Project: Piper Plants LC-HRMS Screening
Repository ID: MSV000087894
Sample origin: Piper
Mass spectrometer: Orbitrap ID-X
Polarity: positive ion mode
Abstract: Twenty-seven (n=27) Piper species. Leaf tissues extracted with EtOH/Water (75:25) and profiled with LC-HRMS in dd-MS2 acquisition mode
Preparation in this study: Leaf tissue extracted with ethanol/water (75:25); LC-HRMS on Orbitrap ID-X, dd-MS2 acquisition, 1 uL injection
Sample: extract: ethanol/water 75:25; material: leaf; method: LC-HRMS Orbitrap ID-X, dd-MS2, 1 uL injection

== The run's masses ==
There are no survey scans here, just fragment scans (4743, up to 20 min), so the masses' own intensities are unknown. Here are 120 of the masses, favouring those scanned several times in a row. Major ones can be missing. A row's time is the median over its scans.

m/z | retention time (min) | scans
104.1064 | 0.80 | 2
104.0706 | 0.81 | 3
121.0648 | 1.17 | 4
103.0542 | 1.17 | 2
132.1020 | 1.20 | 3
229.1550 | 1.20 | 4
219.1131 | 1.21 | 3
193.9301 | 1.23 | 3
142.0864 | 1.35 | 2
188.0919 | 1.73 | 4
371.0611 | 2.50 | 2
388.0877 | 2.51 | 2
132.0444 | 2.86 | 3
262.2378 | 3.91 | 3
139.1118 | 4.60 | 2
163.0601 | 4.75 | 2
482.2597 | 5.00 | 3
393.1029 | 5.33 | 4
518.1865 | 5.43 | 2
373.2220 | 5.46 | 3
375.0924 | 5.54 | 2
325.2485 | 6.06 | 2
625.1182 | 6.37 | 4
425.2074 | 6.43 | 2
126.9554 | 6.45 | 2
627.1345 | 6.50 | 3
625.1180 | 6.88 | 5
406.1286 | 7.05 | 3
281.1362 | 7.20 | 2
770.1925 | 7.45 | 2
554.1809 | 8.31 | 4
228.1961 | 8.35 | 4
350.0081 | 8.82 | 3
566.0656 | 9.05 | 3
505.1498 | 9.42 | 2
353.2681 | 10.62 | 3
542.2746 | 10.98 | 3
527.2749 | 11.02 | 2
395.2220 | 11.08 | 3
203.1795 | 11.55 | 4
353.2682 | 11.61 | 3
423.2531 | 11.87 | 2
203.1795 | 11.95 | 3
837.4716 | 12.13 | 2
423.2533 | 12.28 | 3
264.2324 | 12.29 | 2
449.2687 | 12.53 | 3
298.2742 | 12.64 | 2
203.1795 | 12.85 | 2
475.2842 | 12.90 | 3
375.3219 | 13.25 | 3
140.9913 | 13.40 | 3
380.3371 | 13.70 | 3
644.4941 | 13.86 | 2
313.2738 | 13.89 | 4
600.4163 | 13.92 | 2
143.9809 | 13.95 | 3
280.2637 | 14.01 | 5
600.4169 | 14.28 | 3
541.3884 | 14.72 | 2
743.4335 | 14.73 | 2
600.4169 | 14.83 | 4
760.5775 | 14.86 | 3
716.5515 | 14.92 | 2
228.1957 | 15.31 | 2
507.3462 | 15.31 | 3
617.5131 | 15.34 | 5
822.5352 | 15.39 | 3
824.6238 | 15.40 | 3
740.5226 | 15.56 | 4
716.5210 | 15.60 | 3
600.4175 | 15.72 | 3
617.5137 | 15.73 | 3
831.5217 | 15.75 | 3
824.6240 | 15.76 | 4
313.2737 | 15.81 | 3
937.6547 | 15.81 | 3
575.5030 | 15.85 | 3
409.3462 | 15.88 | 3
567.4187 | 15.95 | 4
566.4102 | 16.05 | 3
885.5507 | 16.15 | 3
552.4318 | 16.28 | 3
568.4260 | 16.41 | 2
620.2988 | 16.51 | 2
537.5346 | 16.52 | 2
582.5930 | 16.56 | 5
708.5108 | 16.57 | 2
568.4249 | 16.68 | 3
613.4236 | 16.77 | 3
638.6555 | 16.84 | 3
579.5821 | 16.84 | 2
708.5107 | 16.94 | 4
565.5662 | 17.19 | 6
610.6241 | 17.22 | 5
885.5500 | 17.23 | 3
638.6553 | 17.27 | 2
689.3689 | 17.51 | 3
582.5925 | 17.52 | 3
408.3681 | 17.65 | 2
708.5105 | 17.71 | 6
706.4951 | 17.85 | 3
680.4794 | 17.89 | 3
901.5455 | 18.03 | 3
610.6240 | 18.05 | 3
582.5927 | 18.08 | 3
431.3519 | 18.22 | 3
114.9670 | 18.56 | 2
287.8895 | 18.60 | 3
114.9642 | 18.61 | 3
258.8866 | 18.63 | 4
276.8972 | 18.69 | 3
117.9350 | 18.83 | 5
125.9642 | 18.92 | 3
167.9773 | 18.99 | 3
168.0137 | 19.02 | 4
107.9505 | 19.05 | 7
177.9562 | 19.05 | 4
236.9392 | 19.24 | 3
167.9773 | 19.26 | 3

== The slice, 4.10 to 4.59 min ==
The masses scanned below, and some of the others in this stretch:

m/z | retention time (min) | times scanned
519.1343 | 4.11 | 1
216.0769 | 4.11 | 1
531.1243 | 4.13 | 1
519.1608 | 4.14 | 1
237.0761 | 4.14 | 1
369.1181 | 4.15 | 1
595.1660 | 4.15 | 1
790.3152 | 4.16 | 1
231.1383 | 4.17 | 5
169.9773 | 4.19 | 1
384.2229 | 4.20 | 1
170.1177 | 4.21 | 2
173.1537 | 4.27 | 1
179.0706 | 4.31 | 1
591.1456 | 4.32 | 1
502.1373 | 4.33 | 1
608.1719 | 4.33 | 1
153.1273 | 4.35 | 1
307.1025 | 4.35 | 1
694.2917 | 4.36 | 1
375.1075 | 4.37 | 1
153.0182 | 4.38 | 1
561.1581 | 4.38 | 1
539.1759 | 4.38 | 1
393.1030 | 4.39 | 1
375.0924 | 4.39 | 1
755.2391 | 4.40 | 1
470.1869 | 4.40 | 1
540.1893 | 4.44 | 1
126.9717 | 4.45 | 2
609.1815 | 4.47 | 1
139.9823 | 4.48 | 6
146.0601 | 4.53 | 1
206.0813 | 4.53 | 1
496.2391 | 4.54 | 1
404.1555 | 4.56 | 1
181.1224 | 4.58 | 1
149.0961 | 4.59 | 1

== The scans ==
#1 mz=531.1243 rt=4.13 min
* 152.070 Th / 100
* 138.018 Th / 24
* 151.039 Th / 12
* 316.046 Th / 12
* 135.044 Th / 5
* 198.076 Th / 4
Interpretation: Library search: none. Tentative formulas, best first: C24H23N2O12+, score 0.60. If C24H23N2O12+: peaks explained: 316.046 C15H10NO7+, 198.076 C9H12NO4+, 152.070 C8H10NO2+, 151.039 C8H7O3+, 138.018 C6H4NO3+, 135.044 C8H7O2+.

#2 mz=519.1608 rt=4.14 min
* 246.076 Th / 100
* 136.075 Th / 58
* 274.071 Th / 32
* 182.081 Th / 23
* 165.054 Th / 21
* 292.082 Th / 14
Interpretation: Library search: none. Tentative formulas, best first: C24H27N2O11+, score 0.64. If C24H27N2O11+: fragments: 292.082 C14H14NO6+, 274.071 C14H12NO5+, 246.076 C13H12NO4+, 182.081 C9H12NO3+, 165.054 C9H9O3+, 136.075 C8H10NO+.

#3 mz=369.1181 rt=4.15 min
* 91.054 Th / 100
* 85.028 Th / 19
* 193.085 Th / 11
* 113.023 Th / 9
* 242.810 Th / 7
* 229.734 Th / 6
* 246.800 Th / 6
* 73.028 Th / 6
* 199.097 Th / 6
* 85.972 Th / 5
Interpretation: The ion is C17H21O9+.
Annotated peaks: 73.028 = C3H5O2+; 85.028 = C4H5O2+; 91.054 = C7H7+; 113.023 = C5H5O3+; 193.085 = C11H13O3+; 199.097 = C10H15O4+

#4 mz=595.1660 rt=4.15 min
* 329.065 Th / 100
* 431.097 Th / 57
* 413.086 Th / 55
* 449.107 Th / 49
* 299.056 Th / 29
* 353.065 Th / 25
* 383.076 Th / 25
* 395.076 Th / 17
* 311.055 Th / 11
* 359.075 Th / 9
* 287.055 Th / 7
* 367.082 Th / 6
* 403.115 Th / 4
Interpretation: The ion is C27H31O15+.
Annotated peaks: 287.055 = C15H11O6+; 299.056 = C16H11O6+; 311.055 = C17H11O6+; 329.065 = C17H13O7+; 353.065 = C19H13O7+; 359.075 = C18H15O8+; 367.082 = C20H15O7+; 383.076 = C20H15O8+; 413.086 = C21H17O9+; 431.097 = C21H19O10+; 449.107 = C21H21O11+

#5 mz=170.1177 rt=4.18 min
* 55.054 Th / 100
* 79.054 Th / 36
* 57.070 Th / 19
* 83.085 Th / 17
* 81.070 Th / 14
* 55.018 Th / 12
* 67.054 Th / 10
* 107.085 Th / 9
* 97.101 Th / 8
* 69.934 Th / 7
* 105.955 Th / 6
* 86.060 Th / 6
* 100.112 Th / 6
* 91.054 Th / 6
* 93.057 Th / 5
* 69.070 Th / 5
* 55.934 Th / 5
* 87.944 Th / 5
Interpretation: Level 3: related to the [M+H-H2O]+ ion of Azelaic acid, O=C(O)CCCCCCCC(=O)O, with +HN -O (-0.9840 Da). That gives C9H16NO2+. Probably O replaced by NH (such as acid to amide); the site is not known. The formula is firmer than the structure.
Annotated peaks: 55.018 = C3H3O+; 55.054 = C4H7+; 67.054 = C5H7+; 69.070 = C5H9+; 79.054 = C6H7+ loss of C3H9NO2; 81.070 = C6H9+ loss of C3H7NO2; 83.085 = C6H11+ loss of C3H5NO2; 86.060 = C4H8NO+ loss of C5H8O; 91.054 = C7H7+; 97.101 = C7H13+ loss of C2H3NO2; 100.112 = C6H14N+ loss of C3H2O2; 107.085 = C8H11+ loss of CH5NO2

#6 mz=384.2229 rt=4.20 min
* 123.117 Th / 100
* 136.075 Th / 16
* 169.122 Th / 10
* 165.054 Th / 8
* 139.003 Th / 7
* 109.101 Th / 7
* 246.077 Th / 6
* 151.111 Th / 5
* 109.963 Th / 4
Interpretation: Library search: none. Tentative formulas, best first: C16H34NO9+, score 0.76. Top candidate: [M+NH4]+ of C16H30O9. If C16H34NO9+: assigned ions: 169.122 C10H17O2+, 165.054 C9H9O3+, 151.111 C10H15O+, 123.117 C9H15+, 109.101 C8H13+.

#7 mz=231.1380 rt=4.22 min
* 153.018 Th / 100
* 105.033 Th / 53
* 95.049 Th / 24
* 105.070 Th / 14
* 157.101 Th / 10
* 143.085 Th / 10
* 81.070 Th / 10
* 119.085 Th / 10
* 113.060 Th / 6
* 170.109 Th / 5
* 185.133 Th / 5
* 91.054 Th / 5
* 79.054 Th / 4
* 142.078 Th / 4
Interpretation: The ion is C15H19O2+.
Annotated peaks: 79.054 = C6H7+; 81.070 = C6H9+; 91.054 = C7H7+; 95.049 = C6H7O+; 105.033 = C7H5O+; 105.070 = C8H9+; 113.060 = C6H9O2+; 119.085 = C9H11+; 143.085 = C11H11+ loss of C4H8O2; 157.101 = C12H13+ loss of C3H6O2; 185.133 = C14H17+ loss of CH2O2

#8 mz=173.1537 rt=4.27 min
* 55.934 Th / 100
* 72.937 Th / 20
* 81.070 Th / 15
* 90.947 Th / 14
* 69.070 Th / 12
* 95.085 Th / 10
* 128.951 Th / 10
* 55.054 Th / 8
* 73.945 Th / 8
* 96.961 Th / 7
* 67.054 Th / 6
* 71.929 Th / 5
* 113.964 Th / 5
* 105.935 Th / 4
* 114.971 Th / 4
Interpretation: Ion C10H21O2+, likely [M+H]+ of C10H20O2; structure open. Much of the strong signal is not assigned to this ion.

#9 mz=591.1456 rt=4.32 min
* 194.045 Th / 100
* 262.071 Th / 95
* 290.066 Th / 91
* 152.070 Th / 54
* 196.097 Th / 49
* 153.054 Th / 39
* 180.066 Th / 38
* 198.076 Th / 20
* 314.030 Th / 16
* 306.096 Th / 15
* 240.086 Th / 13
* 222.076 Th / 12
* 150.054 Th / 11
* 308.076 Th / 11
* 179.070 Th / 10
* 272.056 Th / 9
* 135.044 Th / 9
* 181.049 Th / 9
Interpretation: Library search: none. Tentative formulas, best first: C26H27N2O14+, score 0.67. If C26H27N2O14+: assigned ions: 314.030 C15H8NO7+, 308.076 C14H14NO7+, 306.096 C15H16NO6+, 290.066 C14H12NO6+, 272.056 C14H10NO5+, 262.071 C13H12NO5+, 240.086 C11H14NO5+, 222.076 C11H12NO4+, 198.076 C9H12NO4+, 196.097 C10H14NO3+, 194.045 C9H8NO4+, 181.049 C9H9O4+, 180.066 C9H10NO3+, 179.070 C10H11O3+, 153.054 C8H9O3+, 152.070 C8H10NO2+, 150.054 C8H8NO2+, 135.044 C8H7O2+.

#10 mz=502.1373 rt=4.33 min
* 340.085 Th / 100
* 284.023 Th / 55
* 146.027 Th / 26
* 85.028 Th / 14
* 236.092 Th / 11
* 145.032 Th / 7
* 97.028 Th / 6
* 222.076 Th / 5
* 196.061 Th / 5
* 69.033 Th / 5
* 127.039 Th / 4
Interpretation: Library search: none. Tentative formulas, best first: C21H28NO11S+, score 0.86. If C21H28NO11S+: fragments: 340.085 C15H18NO6S+, 284.023 C11H10NO6S+, 236.092 C12H14NO4+, 222.076 C11H12NO4+, 196.061 C9H10NO4+, 145.032 C6H9O2S+, 127.039 C6H7O3+, 97.028 C5H5O2+, 85.028 C4H5O2+, 69.033 C4H5O+. Losses from the precursor: C6H10O5 to 340.085.

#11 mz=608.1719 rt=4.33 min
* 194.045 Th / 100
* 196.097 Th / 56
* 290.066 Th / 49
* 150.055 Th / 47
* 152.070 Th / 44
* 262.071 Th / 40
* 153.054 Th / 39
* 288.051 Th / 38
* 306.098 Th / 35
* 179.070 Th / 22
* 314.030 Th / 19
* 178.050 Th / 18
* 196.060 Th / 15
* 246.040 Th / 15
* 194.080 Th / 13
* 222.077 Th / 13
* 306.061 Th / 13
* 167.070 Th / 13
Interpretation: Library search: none. Tentative formulas, best first: C26H30N3O14+, score 0.49; C38H26NO7+, score 0.17. By mass alone: 167.070 C9H11O3+, 153.054 C8H9O3+, 152.070 C8H10NO2+.

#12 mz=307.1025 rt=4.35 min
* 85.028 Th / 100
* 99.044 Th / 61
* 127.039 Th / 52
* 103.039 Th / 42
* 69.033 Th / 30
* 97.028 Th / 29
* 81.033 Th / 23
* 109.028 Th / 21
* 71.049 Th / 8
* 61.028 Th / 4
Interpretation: The ion is C12H19O9+.
Annotated peaks: 61.028 = C2H5O2+; 69.033 = C4H5O+; 71.049 = C4H7O+; 81.033 = C5H5O+; 85.028 = C4H5O2+; 97.028 = C5H5O2+; 99.044 = C5H7O2+; 103.039 = C4H7O3+; 109.028 = C6H5O2+; 127.039 = C6H7O3+

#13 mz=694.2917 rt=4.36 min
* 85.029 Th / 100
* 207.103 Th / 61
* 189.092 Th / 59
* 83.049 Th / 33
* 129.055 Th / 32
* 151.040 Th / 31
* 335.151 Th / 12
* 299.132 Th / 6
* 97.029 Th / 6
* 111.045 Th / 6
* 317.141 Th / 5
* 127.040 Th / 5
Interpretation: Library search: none. No confident formula. By mass alone: 111.045 C6H7O2+, 97.029 C5H5O2+, 85.029 C4H5O2+, 83.049 C5H7O+.

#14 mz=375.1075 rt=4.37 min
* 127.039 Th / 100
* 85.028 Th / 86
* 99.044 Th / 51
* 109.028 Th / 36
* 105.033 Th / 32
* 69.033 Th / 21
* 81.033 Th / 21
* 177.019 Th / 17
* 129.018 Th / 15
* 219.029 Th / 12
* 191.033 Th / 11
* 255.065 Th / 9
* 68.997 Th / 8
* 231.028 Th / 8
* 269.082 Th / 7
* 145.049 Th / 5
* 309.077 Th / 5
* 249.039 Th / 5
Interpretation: Ion C19H19O8+, likely [M+H]+ of C19H18O8; structure open.
Annotated peaks: 68.997 = C3HO2+; 69.033 = C4H5O+; 81.033 = C5H5O+; 85.028 = C4H5O2+; 99.044 = C5H7O2+; 105.033 = C7H5O+; 109.028 = C6H5O2+; 127.039 = C6H7O3+; 129.018 = C5H5O4+; 145.049 = C6H9O4+; 177.019 = C9H5O4+; 191.033 = C10H7O4+; 219.029 = C11H7O5+; 231.028 = C12H7O5+; 249.039 = C12H9O6+; 255.065 = C15H11O4+

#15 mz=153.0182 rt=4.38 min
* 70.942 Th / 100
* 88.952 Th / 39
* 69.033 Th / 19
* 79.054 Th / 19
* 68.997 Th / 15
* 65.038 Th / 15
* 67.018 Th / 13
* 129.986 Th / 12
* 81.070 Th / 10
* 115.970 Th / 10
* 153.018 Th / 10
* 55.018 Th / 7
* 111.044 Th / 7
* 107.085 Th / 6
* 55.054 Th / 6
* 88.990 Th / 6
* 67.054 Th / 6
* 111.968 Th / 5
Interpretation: Ion formula probably C7H5O4+. Much of the strong signal is not assigned to this ion.

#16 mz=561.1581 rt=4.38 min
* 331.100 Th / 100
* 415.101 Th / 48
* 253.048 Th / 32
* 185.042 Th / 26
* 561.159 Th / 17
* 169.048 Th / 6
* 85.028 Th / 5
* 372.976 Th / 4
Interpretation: Ion C25H30NaO13+, likely [M+Na]+ of C25H30O13; structure open. Likely class: Organooxygen compounds.
Candidates for C25H30O13 [M+Na]+, with the chance of each: 16% CC1OC(OC2C(Oc3cc(O)c(C(=O)c4ccccc4)c(O)c3)OC(CO)C(O)C2O)C(O)C(O)C1O (in silico); 84% not listed
Annotated peaks: 85.028 = C4H5O2+; 185.042 = C6H10NaO5+; 253.048 = C13H10NaO4+; 415.101 = C21H19O9+; 561.159 = C25H30NaO13+ precursor

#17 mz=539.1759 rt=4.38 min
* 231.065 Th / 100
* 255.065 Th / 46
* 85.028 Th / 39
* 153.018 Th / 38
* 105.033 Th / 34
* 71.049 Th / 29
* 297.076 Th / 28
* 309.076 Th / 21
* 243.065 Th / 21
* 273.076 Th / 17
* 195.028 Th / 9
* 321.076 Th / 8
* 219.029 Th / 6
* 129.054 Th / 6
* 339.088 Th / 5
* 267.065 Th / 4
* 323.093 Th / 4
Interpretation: Comes out with scan 16, and the two masses fit one molecule, C25H30O13, as [M+Na]+ there and [M+H]+ here. That would make the ion C25H31O13+.
Annotated peaks: 71.049 = C4H7O+; 85.028 = C4H5O2+; 105.033 = C7H5O+; 129.054 = C6H9O3+; 153.018 = C7H5O4+; 195.028 = C9H7O5+; 219.029 = C11H7O5+; 231.065 = C13H11O4+; 243.065 = C14H11O4+; 255.065 = C15H11O4+; 297.076 = C17H13O5+

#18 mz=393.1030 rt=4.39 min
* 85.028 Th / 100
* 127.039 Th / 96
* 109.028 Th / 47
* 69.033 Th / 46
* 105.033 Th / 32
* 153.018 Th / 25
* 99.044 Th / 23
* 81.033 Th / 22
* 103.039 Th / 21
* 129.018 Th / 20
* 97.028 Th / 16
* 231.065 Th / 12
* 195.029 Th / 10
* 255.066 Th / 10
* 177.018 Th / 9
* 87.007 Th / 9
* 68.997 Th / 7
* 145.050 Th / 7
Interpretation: The ion is C15H21O12+.
Annotated peaks: 68.997 = C3HO2+; 69.033 = C4H5O+; 81.033 = C5H5O+; 85.028 = C4H5O2+; 87.007 = C3H3O3+; 97.028 = C5H5O2+; 99.044 = C5H7O2+; 103.039 = C4H7O3+; 105.033 = C7H5O+; 109.028 = C6H5O2+; 127.039 = C6H7O3+; 129.018 = C5H5O4+; 145.050 = C6H9O4+; 153.018 = C7H5O4+; 177.018 = C9H5O4+; 195.029 = C9H7O5+; 231.065 = C13H11O4+

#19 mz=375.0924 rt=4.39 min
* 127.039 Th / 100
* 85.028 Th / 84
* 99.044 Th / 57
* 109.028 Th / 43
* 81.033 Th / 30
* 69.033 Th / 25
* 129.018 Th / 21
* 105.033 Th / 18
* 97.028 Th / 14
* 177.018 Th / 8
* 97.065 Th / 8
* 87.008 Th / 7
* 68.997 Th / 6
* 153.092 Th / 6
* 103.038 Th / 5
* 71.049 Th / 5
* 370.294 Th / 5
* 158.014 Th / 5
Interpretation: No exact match. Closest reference: Licoagroside B, Cc1occc(=O)c1OC1OC(COC(=O)CC(C)(O)CC(=O)O)C(O)C(O)C1O ([M+H]+ 433.1341), shifted by -58.0419 (-C3H6O). Formula C15H18O11, [M+H]+. The scaffold is a hypothesis.
Annotated peaks: 68.997 = C3HO2+; 69.033 = C4H5O+; 71.049 = C4H7O+; 81.033 = C5H5O+; 85.028 = C4H5O2+; 87.008 = C3H3O3+; 97.028 = C5H5O2+; 99.044 = C5H7O2+; 103.038 = C4H7O3+; 109.028 = C6H5O2+; 127.039 = C6H7O3+; 129.018 = C5H5O4+

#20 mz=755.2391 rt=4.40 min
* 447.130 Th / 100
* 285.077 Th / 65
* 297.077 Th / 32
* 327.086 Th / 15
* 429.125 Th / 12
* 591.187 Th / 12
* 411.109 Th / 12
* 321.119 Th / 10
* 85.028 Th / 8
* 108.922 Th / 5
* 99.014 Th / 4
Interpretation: Ion C34H43O19+, likely [M+H]+ of C34H42O19; structure open.
Candidates for C34H42O19 [M+H]+, with the chance of each: 9% COc1cc(O)c2c(=O)cc(-c3ccc(O)cc3)oc2c1C1OC(CO)C(O)C(O)C1OC1OC(CO)C(O)C(O)C1OC1OC(C)C(O)C(O)C1O (in silico); 4% 2'''-O-Rhamnosyl-2''-O-glucosylcytisoside, COc1ccc(-c2cc(=O)c3c(O)cc(O)c(C4OC(CO)C(O)C(O)C4OC4OC(CO)C(O)C(O)C4OC4OC(C)C(O)C(O)C4O)c3o2)cc1; 87% not listed
Annotated peaks: 85.028 = C4H5O2+; 321.119 = C13H21O9+; 327.086 = C18H15O6+; 429.125 = C15H25O14+; 447.130 = C22H23O10+; 591.187 = C32H31O11+

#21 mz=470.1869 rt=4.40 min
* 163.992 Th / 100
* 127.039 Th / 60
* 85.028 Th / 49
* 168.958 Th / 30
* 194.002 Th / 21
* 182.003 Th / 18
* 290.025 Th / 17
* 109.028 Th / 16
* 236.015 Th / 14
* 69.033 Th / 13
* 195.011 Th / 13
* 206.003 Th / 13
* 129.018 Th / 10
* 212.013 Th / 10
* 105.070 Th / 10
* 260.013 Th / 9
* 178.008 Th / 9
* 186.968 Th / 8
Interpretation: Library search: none. No confident formula. By mass alone: 129.018 C5H5O4+, 127.039 C6H7O3+, 109.028 C6H5O2+, 105.070 C8H9+, 85.028 C4H5O2+, 69.033 C4H5O+.

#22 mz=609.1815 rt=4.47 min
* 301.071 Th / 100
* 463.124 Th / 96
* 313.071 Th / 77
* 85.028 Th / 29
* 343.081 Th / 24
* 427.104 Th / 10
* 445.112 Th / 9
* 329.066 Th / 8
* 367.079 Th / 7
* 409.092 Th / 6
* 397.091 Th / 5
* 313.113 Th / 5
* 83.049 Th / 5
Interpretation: Ion C28H33O15+, likely [M+H]+ of C28H32O15; structure open.
Annotated peaks: 83.049 = C5H7O+; 85.028 = C4H5O2+; 301.071 = C16H13O6+; 313.071 = C17H13O6+; 313.113 = C11H21O10+; 329.066 = C17H13O7+; 343.081 = C18H15O7+; 367.079 = C20H15O7+; 397.091 = C21H17O8+; 445.112 = C22H21O10+; 463.124 = C22H23O11+

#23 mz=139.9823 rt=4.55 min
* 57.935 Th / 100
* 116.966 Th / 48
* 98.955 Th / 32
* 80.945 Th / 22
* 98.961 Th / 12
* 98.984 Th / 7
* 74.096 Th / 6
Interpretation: Likely inorganic or metal-containing ion.

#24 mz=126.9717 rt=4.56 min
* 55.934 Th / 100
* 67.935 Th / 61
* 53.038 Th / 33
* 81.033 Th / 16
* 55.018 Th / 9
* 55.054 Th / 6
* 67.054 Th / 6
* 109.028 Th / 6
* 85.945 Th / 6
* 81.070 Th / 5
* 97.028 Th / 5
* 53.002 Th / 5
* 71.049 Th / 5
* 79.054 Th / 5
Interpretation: Reads as iron adduct ion (FeC3H5NO+).

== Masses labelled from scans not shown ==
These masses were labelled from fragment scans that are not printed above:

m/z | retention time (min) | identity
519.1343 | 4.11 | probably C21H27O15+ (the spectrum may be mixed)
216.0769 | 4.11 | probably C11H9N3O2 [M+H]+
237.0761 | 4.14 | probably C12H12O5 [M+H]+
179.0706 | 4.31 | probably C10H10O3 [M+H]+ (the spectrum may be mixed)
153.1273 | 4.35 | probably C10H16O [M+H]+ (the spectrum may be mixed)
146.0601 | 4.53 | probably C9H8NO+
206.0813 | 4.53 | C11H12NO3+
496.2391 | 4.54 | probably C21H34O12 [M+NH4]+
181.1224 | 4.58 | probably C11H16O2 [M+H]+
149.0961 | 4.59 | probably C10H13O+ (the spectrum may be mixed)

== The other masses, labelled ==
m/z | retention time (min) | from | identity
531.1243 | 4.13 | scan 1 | unlabelled
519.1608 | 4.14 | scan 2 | unlabelled
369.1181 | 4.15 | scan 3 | C17H21O9+
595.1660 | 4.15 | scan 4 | C27H31O15+
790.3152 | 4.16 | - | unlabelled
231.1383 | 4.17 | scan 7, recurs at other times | C15H19O2+ (perhaps background, or a peak's tail)
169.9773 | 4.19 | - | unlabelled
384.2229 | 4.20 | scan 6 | unlabelled
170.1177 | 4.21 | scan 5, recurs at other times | C9H16NO2+ (perhaps background, or a peak's tail)
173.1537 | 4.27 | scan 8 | probably C10H20O2 [M+H]+ (the spectrum may be mixed)
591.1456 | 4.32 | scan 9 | unlabelled
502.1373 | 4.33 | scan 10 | unlabelled
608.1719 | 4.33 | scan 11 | unlabelled
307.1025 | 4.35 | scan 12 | C12H19O9+
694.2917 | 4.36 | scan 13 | unlabelled
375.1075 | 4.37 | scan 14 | probably C19H18O8 [M+H]+
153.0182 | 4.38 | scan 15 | tentatively C7H5O4+ (the spectrum may be mixed)
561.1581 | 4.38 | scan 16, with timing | probably [M+Na]+ of the molecule that gives 539.1759 (C25H30O13)
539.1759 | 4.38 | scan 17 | probably C25H30O13 [M+H]+
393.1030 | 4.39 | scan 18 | C15H21O12+
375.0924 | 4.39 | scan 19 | probably C15H18O11 [M+H]+
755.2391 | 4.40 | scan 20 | probably C34H42O19 [M+H]+
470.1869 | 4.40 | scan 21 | unlabelled
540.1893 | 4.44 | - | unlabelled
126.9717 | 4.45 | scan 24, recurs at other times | probably an iron adduct ion (perhaps background, or a peak's tail)
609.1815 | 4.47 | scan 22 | probably C28H32O15 [M+H]+
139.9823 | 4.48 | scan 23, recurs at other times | probably an inorganic or metal-containing ion (perhaps background, or a peak's tail)
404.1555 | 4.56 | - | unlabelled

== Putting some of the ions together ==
- At 4.38 min, 2 masses probably come from one molecule, C25H30O13: 539.1759 [M+H]+ and 561.1581 [M+Na]+.